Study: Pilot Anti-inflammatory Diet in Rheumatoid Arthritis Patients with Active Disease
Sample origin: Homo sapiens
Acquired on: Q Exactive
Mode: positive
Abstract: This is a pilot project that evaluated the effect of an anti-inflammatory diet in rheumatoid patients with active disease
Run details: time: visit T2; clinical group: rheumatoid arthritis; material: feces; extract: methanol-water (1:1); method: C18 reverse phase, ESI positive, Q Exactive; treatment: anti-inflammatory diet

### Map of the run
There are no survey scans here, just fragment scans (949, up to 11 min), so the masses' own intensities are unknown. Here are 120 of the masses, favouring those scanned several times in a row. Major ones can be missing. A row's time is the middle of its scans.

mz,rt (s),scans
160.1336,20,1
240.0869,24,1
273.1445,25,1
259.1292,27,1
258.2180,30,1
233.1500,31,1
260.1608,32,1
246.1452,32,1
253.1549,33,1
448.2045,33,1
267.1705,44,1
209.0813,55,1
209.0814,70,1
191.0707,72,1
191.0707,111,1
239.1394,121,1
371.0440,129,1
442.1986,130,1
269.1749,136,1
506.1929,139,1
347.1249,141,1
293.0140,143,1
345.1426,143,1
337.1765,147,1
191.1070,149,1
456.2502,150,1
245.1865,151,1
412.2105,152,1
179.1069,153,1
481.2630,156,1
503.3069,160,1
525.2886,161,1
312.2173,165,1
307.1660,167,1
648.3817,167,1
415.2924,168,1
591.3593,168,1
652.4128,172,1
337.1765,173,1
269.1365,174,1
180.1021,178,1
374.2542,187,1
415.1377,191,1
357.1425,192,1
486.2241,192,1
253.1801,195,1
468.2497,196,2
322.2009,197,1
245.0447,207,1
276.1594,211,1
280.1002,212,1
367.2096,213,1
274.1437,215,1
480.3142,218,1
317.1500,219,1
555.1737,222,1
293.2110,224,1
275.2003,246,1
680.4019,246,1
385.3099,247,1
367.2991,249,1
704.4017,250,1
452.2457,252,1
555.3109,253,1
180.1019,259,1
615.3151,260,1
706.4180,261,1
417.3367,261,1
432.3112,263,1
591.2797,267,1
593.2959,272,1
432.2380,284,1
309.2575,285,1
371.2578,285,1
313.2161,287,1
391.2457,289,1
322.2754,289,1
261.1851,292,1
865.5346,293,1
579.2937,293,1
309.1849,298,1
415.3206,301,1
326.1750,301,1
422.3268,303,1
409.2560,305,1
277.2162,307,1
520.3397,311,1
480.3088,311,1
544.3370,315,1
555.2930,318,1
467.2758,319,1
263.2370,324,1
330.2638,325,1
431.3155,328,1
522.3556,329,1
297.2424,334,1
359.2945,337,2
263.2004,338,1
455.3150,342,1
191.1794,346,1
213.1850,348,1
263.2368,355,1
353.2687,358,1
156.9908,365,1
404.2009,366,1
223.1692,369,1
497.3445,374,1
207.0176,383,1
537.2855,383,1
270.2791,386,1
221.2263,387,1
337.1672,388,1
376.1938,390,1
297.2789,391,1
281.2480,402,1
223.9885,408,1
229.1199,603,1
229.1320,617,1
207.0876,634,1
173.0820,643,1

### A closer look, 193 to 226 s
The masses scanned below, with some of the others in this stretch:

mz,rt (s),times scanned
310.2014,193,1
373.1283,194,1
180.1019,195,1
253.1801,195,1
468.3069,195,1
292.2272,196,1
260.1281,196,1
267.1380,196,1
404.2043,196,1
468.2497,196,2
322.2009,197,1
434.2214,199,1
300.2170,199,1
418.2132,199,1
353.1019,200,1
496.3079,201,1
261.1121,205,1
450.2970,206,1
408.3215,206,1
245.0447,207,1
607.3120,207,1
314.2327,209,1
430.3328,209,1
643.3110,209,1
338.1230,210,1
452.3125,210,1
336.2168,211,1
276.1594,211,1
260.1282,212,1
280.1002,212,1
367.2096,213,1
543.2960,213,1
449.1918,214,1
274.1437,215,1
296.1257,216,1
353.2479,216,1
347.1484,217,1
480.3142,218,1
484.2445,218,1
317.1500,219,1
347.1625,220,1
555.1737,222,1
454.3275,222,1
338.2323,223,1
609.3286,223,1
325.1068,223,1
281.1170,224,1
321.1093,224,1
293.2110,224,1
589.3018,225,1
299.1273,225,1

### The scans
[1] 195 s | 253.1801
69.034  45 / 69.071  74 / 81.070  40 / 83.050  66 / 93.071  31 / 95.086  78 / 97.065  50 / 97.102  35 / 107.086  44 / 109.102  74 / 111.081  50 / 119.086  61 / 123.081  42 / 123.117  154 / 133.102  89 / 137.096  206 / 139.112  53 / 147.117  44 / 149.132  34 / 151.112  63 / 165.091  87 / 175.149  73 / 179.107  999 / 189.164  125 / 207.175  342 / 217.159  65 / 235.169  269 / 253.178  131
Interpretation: Likely formula C15H24O3 ([M+H]+, ion C15H25O3+). Estimated probability 0.95.
Peak assignments: m/z 253.178 C15H25O3+ (precursor); m/z 235.169 C15H23O2+ (loss of H2O); m/z 217.159 C15H21O+ (loss of 2 H2O); m/z 207.175 C14H23O+ (loss of CH2O2); m/z 189.164 C14H21+ (loss of CH2O2 + H2O); m/z 179.107 C11H15O2+ (loss of C4H10O); m/z 175.149 C13H19+ (loss of C2H6O3); m/z 165.091 C10H13O2+ (loss of C5H12O); m/z 151.112 C10H15O+; m/z 147.117 C11H15+; m/z 139.112 C9H15O+; m/z 137.096 C9H13O+; m/z 133.102 C10H13+; m/z 123.117 C9H15+; m/z 123.081 C8H11O+; m/z 119.086 C9H11+; m/z 111.081 C7H11O+; m/z 109.102 C8H13+; m/z 107.086 C8H11+; m/z 97.065 C6H9O+; m/z 95.086 C7H11+; m/z 83.050 C5H7O+; m/z 69.071 C5H9+; m/z 69.034 C4H5O+

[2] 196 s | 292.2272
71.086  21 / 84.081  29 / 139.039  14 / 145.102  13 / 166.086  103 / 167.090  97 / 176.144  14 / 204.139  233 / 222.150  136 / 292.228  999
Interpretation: Likely formula C18H29NO2 ([M+H]+, ion C18H30NO2+). Estimated probability 0.91.
Peak assignments: m/z 292.228 C18H30NO2+ (precursor); m/z 222.150 C13H20NO2+ (loss of C5H10); m/z 204.139 C13H18NO+ (loss of C5H12O); m/z 176.144 C12H18N+; m/z 166.086 C9H12NO2+; m/z 145.102 C11H13+; m/z 84.081 C5H10N+; m/z 71.086 C5H11+

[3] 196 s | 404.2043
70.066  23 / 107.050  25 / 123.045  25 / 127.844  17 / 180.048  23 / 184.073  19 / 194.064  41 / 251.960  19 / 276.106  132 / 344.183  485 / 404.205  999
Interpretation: Tentative composition C20H31NNaO6+. Estimated probability 0.66.
Peak assignments: m/z 404.205 C20H31NNaO6+ (precursor); m/z 344.183 C18H27NNaO4+ (loss of C2H4O2); m/z 123.045 C7H7O2+; m/z 107.050 C7H7O+; m/z 70.066 C4H8N+

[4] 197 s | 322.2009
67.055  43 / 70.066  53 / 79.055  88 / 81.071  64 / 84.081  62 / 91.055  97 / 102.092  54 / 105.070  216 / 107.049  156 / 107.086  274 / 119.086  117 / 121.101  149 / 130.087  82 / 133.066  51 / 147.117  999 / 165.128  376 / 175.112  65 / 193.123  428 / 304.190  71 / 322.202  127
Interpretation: The ion is C18H28NO4+. Estimated probability 1.00.
Peak assignments: m/z 322.202 C18H28NO4+ (precursor); m/z 193.123 C12H17O2+; m/z 175.112 C12H15O+; m/z 165.128 C11H17O+; m/z 147.117 C11H15+; m/z 133.066 C9H9O+; m/z 130.087 C6H12NO2+; m/z 121.101 C9H13+; m/z 119.086 C9H11+; m/z 107.086 C8H11+; m/z 107.049 C7H7O+; m/z 105.070 C8H9+; m/z 102.092 C5H12NO+; m/z 91.055 C7H7+; m/z 84.081 C5H10N+; m/z 81.071 C6H9+; m/z 79.055 C6H7+; m/z 70.066 C4H8N+; m/z 67.055 C5H7+

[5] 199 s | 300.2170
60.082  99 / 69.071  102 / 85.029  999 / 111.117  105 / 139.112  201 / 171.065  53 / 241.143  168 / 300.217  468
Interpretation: CAR 9:1, C16H29NO4, [M+H]+; acylcarnitine by its class-specific fragments.
Peak assignments: m/z 300.217 C16H30NO4+ (precursor); m/z 241.143 C13H21O4+ (loss of C3H9N); m/z 171.065 C8H11O4+; m/z 139.112 C9H15O+; m/z 111.117 C8H15+; m/z 85.029 C4H5O2+; m/z 69.071 C5H9+; m/z 60.082 C3H10N+

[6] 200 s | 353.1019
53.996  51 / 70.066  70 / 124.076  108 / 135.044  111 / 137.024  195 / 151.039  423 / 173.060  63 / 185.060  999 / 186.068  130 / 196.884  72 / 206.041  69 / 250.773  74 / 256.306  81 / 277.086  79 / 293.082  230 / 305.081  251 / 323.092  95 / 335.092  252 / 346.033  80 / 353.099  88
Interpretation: The ion is C20H17O6+. Estimated probability 1.00.
Peak assignments: m/z 335.092 C20H15O5+ (loss of H2O); m/z 323.092 C19H15O5+ (loss of CH2O); m/z 305.081 C19H13O4+ (loss of CH4O2); m/z 293.082 C18H13O4+ (loss of C2H4O2); m/z 277.086 C18H13O3+ (loss of C2H4O3); m/z 186.068 C12H10O2+•; m/z 185.060 C12H9O2+; m/z 173.060 C11H9O2+; m/z 151.039 C8H7O3+; m/z 137.024 C7H5O3+; m/z 135.044 C8H7O2+

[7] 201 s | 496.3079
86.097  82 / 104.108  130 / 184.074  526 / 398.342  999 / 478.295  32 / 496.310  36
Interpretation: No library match. Tentative formulas, best first: C27H46NO5S+ 0.23. Small ions: 104.108 C5H14NO+, 86.097 C5H12N+.

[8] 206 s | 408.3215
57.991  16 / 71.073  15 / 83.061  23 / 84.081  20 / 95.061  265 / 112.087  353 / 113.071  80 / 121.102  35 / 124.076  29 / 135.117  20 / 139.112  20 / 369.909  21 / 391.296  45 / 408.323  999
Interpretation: Likely formula C23H41N3O3 ([M+H]+, ion C23H42N3O3+). Estimated probability 0.81.
Peak assignments: m/z 408.323 C23H42N3O3+ (precursor); m/z 391.296 C23H39N2O3+ (loss of NH3); m/z 139.112 C9H15O+; m/z 135.117 C10H15+; m/z 124.076 C7H10NO+; m/z 121.102 C9H13+; m/z 113.071 C5H9N2O+; m/z 112.087 C5H10N3+; m/z 95.061 C5H7N2+; m/z 84.081 C5H10N+; m/z 83.061 C4H7N2+
Ranked candidates for C23H41N3O3 [M+H]+: O=C(O)CCCCCCCCCCCCCCCCC(=O)NCCc1cnc[nH]1 (in silico): 0.11; CCCCCCCCCCCCCCCCC(=O)NC(Cc1ncc[nH]1)C(=O)O: 0.09; 2-(heptadecanoylamino)-3-(1H-imidazol-5-yl)propanoic acid, CCCCCCCCCCCCCCCCC(=O)NC(Cc1cnc[nH]1)C(=O)O (in silico): 0.03; not listed: 0.77

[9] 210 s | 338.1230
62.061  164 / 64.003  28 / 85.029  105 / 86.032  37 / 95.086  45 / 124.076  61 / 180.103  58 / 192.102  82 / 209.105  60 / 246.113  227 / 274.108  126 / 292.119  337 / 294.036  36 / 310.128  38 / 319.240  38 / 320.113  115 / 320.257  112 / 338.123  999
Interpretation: Tentative composition C16H20NO7+. Estimated probability 0.71.
Peak assignments: m/z 338.123 C16H20NO7+ (precursor); m/z 320.113 C16H18NO6+ (loss of H2O); m/z 310.128 C15H20NO6+ (loss of CO); m/z 292.119 C15H18NO5+ (loss of CH2O2); m/z 274.108 C15H16NO4+ (loss of CH2O2 + H2O); m/z 246.113 C14H16NO3+ (loss of C2H4O4); m/z 209.105 C11H15NO3+•; m/z 192.102 C11H14NO2+; m/z 180.103 C10H14NO2+; m/z 124.076 C7H10NO+; m/z 95.086 C7H11+; m/z 85.029 C4H5O2+; m/z 62.061 C2H8NO+

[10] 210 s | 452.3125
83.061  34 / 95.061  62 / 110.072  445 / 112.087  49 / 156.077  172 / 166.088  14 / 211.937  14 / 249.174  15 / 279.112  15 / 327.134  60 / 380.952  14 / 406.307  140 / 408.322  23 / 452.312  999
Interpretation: Likely formula C24H41N3O5 ([M+H]+, ion C24H42N3O5+). Estimated probability 0.90. Class: Carboxylic acids and derivatives.
Peak assignments: m/z 452.312 C24H42N3O5+ (precursor); m/z 408.322 C23H42N3O3+ (loss of CO2); m/z 406.307 C23H40N3O3+ (loss of CH2O2); m/z 156.077 C6H10N3O2+; m/z 112.087 C5H10N3+; m/z 110.072 C5H8N3+; m/z 95.061 C5H7N2+; m/z 83.061 C4H7N2+
Ranked candidates for C24H41N3O5 [M+H]+: O=C(O)CCCCCCCCCCCCCCCCC(=O)NC(Cc1cnc[nH]1)C(=O)O (in silico): 0.09; O=C(CCCCCCCC1OC1CCCCCCCCO)NC(Cc1cnc[nH]1)C(=O)O (in silico): 0.05; not listed: 0.86

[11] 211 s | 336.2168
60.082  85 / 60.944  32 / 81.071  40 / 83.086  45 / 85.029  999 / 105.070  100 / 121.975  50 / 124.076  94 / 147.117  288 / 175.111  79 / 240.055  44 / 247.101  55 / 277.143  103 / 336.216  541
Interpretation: The ion is C19H30NO4+. Estimated probability 0.99. Class: Fatty Acyls.
Peak assignments: m/z 336.216 C19H30NO4+ (precursor); m/z 277.143 C16H21O4+ (loss of C3H9N); m/z 147.117 C11H15+; m/z 124.076 C7H10NO+; m/z 105.070 C8H9+; m/z 85.029 C4H5O2+; m/z 83.086 C6H11+; m/z 81.071 C6H9+; m/z 60.082 C3H10N+

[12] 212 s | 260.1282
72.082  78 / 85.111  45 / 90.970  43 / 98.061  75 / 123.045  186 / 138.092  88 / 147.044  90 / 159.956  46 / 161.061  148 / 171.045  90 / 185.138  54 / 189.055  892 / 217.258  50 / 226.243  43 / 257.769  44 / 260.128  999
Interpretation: The ion is C15H18NO3+. Estimated probability 1.00.
Peak assignments: m/z 260.128 C15H18NO3+ (precursor); m/z 189.055 C11H9O3+ (loss of C4H9N); m/z 171.045 C11H7O2+ (loss of C4H11NO); m/z 161.061 C10H9O2+ (loss of C5H9NO); m/z 147.044 C9H7O2+; m/z 138.092 C8H12NO+; m/z 123.045 C7H7O2+; m/z 98.061 C5H8NO+; m/z 72.082 C4H10N+

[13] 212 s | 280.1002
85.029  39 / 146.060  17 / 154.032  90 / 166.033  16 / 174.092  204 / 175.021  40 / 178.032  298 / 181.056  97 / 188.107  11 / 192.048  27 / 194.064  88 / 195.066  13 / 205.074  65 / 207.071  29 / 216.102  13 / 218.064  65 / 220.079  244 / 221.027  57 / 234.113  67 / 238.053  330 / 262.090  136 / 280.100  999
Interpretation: The ion is C14H18NO3S+. Estimated probability 0.92.
Peak assignments: m/z 280.100 C14H18NO3S+ (precursor); m/z 262.090 C14H16NO2S+ (loss of H2O); m/z 238.053 C11H12NO3S+ (loss of C3H6); m/z 234.113 C13H16NO3+ (loss of CH2S); m/z 221.027 C11H9O3S+ (loss of C3H9N); m/z 220.079 C12H14NOS+ (loss of C2H4O2); m/z 218.064 C12H12NOS+ (loss of C2H6O2); m/z 205.074 C11H11NO3+•; m/z 194.064 C10H12NOS+ (loss of C4H6O2); m/z 192.048 C10H10NOS+ (loss of C4H8O2); m/z 181.056 C9H11NOS+•; m/z 178.032 C9H8NOS+; m/z 175.021 C10H7OS+; m/z 174.092 C11H12NO+; m/z 166.033 C8H8NOS+; m/z 154.032 C7H8NOS+; m/z 146.060 C9H8NO+; m/z 85.029 C4H5O2+

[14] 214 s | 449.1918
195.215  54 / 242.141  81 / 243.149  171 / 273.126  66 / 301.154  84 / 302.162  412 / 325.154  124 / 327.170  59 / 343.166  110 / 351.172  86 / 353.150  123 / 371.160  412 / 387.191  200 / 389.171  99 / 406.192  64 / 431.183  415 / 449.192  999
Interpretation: Tentative composition C22H29N2O8+. Estimated probability 0.69.
Peak assignments: m/z 449.192 C22H29N2O8+ (precursor); m/z 431.183 C22H27N2O7+ (loss of H2O); m/z 389.171 C20H25N2O6+ (loss of C2H4O2); m/z 387.191 C21H27N2O5+ (loss of CH2O3); m/z 371.160 C20H23N2O5+ (loss of C2H6O3); m/z 353.150 C20H21N2O4+; m/z 351.172 C21H23N2O3+; m/z 343.166 C19H23N2O4+; m/z 327.170 C16H25NO6+•; m/z 325.154 C16H23NO6+•; m/z 302.162 C14H24NO6+; m/z 301.154 C14H23NO6+•

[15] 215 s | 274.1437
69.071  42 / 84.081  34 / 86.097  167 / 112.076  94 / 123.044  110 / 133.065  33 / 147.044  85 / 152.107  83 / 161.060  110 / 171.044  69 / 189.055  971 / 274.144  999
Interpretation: The ion is C16H20NO3+. Estimated probability 1.00. Class: Piperidines.
Peak assignments: m/z 274.144 C16H20NO3+ (precursor); m/z 189.055 C11H9O3+ (loss of C5H11N); m/z 171.044 C11H7O2+; m/z 161.060 C10H9O2+; m/z 152.107 C9H14NO+; m/z 147.044 C9H7O2+; m/z 123.044 C7H7O2+; m/z 112.076 C6H10NO+; m/z 86.097 C5H12N+; m/z 69.071 C5H9+

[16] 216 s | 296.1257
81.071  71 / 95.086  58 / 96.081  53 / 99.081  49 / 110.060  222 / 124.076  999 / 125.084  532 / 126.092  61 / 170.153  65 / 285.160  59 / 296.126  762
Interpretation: [M+Na]+ of C16H19NO3; best candidate, uncertain: O=C(C=CC=Cc1ccc(O)c(O)c1)N1CCCCC1. Another ion of the same compound would help confirm this. Estimated probability 0.60.
Peak assignments: m/z 296.126 C16H19NNaO3+ (precursor); m/z 126.092 C7H12NO+; m/z 124.076 C7H10NO+; m/z 110.060 C6H8NO+; m/z 99.081 C6H11O+; m/z 96.081 C6H10N+; m/z 95.086 C7H11+; m/z 81.071 C6H9+

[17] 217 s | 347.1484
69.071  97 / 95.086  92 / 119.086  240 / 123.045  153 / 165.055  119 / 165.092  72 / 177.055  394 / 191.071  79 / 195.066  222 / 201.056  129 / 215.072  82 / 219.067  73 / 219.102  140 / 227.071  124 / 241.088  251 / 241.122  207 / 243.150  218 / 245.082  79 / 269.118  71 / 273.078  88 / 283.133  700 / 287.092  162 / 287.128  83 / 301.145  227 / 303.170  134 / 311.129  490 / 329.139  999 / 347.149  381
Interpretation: The ion is C19H23O6+. Estimated probability 0.99.
Peak assignments: m/z 347.149 C19H23O6+ (precursor); m/z 329.139 C19H21O5+ (loss of H2O); m/z 311.129 C19H19O4+ (loss of 2 H2O); m/z 301.145 C18H21O4+ (loss of CH2O2); m/z 287.128 C17H19O4+ (loss of C2H4O2); m/z 287.092 C16H15O5+ (loss of C3H8O); m/z 283.133 C18H19O3+ (loss of CH2O2 + H2O); m/z 269.118 C17H17O3+ (loss of C2H6O3); m/z 245.082 C14H13O4+; m/z 241.122 C16H17O2+; m/z 241.088 C15H13O3+; m/z 227.071 C14H11O3+; m/z 219.102 C13H15O3+; m/z 219.067 C12H11O4+; m/z 215.072 C13H11O3+; m/z 201.056 C12H9O3+; m/z 195.066 C10H11O4+; m/z 191.071 C11H11O3+; m/z 177.055 C10H9O3+; m/z 165.092 C10H13O2+; m/z 165.055 C9H9O3+; m/z 123.045 C7H7O2+; m/z 119.086 C9H11+; m/z 95.086 C7H11+; m/z 69.071 C5H9+

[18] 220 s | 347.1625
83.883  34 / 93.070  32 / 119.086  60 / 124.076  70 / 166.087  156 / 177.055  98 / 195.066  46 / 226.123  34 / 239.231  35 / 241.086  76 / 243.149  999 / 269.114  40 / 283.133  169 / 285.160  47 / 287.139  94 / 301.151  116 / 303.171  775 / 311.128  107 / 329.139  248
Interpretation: Likely formula C18H22N2O5 ([M+H]+, ion C18H23N2O5+). Estimated probability 0.74.
Peak assignments: m/z 303.171 C17H23N2O3+ (loss of CO2); m/z 287.139 C16H19N2O3+ (loss of C2H4O2); m/z 285.160 C17H21N2O2+ (loss of CH2O3); m/z 269.114 C12H17N2O5+ (loss of C6H6); m/z 243.149 C15H19N2O+; m/z 241.086 C15H13O3+; m/z 195.066 C10H11O4+; m/z 177.055 C10H9O3+; m/z 166.087 C9H12NO2+; m/z 124.076 C7H10NO+; m/z 119.086 C9H11+

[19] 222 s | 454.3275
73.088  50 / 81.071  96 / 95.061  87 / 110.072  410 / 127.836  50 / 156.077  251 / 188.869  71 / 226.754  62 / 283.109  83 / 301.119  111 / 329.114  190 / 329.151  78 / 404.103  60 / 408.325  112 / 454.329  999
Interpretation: Tentative composition C24H44N3O5+. Estimated probability 0.76.
Peak assignments: m/z 454.329 C24H44N3O5+ (precursor); m/z 408.325 C23H42N3O3+ (loss of CH2O2); m/z 156.077 C6H10N3O2+; m/z 110.072 C5H8N3+; m/z 95.061 C5H7N2+; m/z 81.071 C6H9+

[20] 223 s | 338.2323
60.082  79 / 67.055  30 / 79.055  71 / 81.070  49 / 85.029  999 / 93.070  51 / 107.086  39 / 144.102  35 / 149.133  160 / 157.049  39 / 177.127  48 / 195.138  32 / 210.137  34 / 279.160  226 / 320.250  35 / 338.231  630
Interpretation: Lipid: CAR 12:3 (C19H31NO4, [M+H]+).
Peak assignments: m/z 338.231 C19H32NO4+ (precursor); m/z 279.160 C16H23O4+ (loss of C3H9N); m/z 149.133 C11H17+; m/z 93.070 C7H9+; m/z 85.029 C4H5O2+; m/z 81.070 C6H9+; m/z 79.055 C6H7+; m/z 60.082 C3H10N+

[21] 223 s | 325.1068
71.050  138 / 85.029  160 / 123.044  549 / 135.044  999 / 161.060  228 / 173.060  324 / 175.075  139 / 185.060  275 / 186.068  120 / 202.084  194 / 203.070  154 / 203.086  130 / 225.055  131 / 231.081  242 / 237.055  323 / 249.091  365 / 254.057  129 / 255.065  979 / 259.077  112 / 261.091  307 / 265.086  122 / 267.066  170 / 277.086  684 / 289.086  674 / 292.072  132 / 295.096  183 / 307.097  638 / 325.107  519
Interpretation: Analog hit: Sesamin | c1cc2c(cc1C1OCC3C(c4ccc5c(c4)OCO5)OCC13)OCO2 | [M+H-H2O]+ | delta -12.0000 | -C. Ion formula C19H17O5+. Treat the relationship as a lead only.
Peak assignments: m/z 325.107 C19H17O5+ (precursor); m/z 307.097 C19H15O4+ (loss of H2O); m/z 289.086 C19H13O3+ (loss of 2 H2O); m/z 277.086 C18H13O3+ (loss of CH4O2); m/z 267.066 C16H11O4+ (loss of C3H6O); m/z 265.086 C17H13O3+ (loss of C2H4O2); m/z 261.091 C18H13O2+ (loss of CH2O2 + H2O); m/z 259.077 C18H11O2+; m/z 255.065 C15H11O4+ (loss of C4H6O); m/z 254.057 C15H10O4+•; m/z 249.091 C17H13O2+ (loss of C2H4O3); m/z 237.055 C15H9O3+ (loss of C4H8O2); m/z 231.081 C17H11O+ (loss of C2H6O4); m/z 225.055 C14H9O3+; m/z 203.086 C16H11+; m/z 203.070 C12H11O3+; m/z 185.060 C12H9O2+; m/z 175.075 C11H11O2+; m/z 173.060 C11H9O2+; m/z 161.060 C10H9O2+; m/z 135.044 C8H7O2+; m/z 123.044 C7H7O2+; m/z 71.050 C4H7O+

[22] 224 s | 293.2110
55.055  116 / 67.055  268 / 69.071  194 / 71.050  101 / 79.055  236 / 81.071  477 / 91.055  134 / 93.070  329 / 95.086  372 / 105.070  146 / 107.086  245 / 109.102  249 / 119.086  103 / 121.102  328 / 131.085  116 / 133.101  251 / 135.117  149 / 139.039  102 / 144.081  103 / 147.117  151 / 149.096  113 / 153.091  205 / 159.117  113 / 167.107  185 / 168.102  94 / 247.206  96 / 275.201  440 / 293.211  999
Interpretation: The ion is C18H29O3+. Estimated probability 0.99.
Peak assignments: m/z 293.211 C18H29O3+ (precursor); m/z 275.201 C18H27O2+ (loss of H2O); m/z 247.206 C17H27O+ (loss of CH2O2); m/z 167.107 C10H15O2+; m/z 159.117 C12H15+; m/z 153.091 C9H13O2+; m/z 149.096 C10H13O+; m/z 147.117 C11H15+; m/z 139.039 C7H7O3+; m/z 135.117 C10H15+; m/z 133.101 C10H13+; m/z 131.085 C10H11+; m/z 121.102 C9H13+; m/z 119.086 C9H11+; m/z 109.102 C8H13+; m/z 107.086 C8H11+; m/z 105.070 C8H9+; m/z 95.086 C7H11+; m/z 93.070 C7H9+; m/z 91.055 C7H7+; m/z 81.071 C6H9+; m/z 79.055 C6H7+; m/z 71.050 C4H7O+; m/z 69.071 C5H9+; m/z 67.055 C5H7+; m/z 55.055 C4H7+

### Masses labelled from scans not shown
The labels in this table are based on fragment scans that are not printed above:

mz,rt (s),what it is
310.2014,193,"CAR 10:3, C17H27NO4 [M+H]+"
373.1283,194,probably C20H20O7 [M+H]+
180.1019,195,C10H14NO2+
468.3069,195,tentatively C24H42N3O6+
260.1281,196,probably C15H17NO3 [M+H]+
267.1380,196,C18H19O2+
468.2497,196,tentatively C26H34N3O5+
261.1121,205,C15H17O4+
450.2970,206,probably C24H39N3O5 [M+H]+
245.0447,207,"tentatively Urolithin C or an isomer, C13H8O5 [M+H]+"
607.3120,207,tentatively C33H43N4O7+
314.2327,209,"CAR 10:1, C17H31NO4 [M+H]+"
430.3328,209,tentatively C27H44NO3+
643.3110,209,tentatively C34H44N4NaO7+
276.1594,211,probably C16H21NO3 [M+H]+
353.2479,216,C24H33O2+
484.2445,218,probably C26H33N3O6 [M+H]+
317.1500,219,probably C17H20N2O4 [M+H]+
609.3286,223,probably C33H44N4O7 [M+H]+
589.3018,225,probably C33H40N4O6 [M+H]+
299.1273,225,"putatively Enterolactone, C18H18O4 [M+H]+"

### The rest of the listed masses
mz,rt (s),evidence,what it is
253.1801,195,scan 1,probably C15H24O3 [M+H]+
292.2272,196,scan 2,probably C18H29NO2 [M+H]+
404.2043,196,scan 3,tentatively C20H31NNaO6+
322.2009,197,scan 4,C18H28NO4+
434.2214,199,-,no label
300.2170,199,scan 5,"CAR 9:1, C16H29NO4 [M+H]+"
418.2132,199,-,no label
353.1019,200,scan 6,C20H17O6+
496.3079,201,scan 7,no label
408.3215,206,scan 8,probably C23H41N3O3 [M+H]+
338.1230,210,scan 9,tentatively C16H20NO7+
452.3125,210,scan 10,probably C24H41N3O5 [M+H]+
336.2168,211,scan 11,C19H30NO4+
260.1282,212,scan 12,C15H18NO3+
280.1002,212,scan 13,C14H18NO3S+
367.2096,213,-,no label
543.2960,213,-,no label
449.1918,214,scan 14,tentatively C22H29N2O8+
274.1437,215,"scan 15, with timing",probably [M+H]+ of the molecule that gives 296.1257 (tentatively O=C(C=CC=Cc1ccc(O)c(O)c1)N1CCCCC1)
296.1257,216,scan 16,"tentatively O=C(C=CC=Cc1ccc(O)c(O)c1)N1CCCCC1, C16H19NO3 [M+Na]+"
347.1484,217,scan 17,C19H23O6+
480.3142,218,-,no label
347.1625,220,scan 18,probably C18H22N2O5 [M+H]+
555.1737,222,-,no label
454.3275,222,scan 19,tentatively C24H44N3O5+
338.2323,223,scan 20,"CAR 12:3, C19H31NO4 [M+H]+"
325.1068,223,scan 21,C19H17O5+
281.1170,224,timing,probably [M+H-H2O]+ of the molecule that gives 299.1273 (putatively Enterolactone)
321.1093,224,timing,probably [M+Na]+ of the molecule that gives 299.1273 (putatively Enterolactone)
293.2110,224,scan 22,C18H29O3+

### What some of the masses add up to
- At 216 s, 2 masses probably come from one molecule, tentatively O=C(C=CC=Cc1ccc(O)c(O)c1)N1CCCCC1 (C16H19NO3): 296.1257 [M+Na]+ and 274.1437 [M+H]+.
- At 225 s, 3 masses probably come from one molecule, putatively Enterolactone (C18H18O4): 299.1273 [M+H]+, 321.1093 [M+Na]+ and 281.1170 [M+H-H2O]+.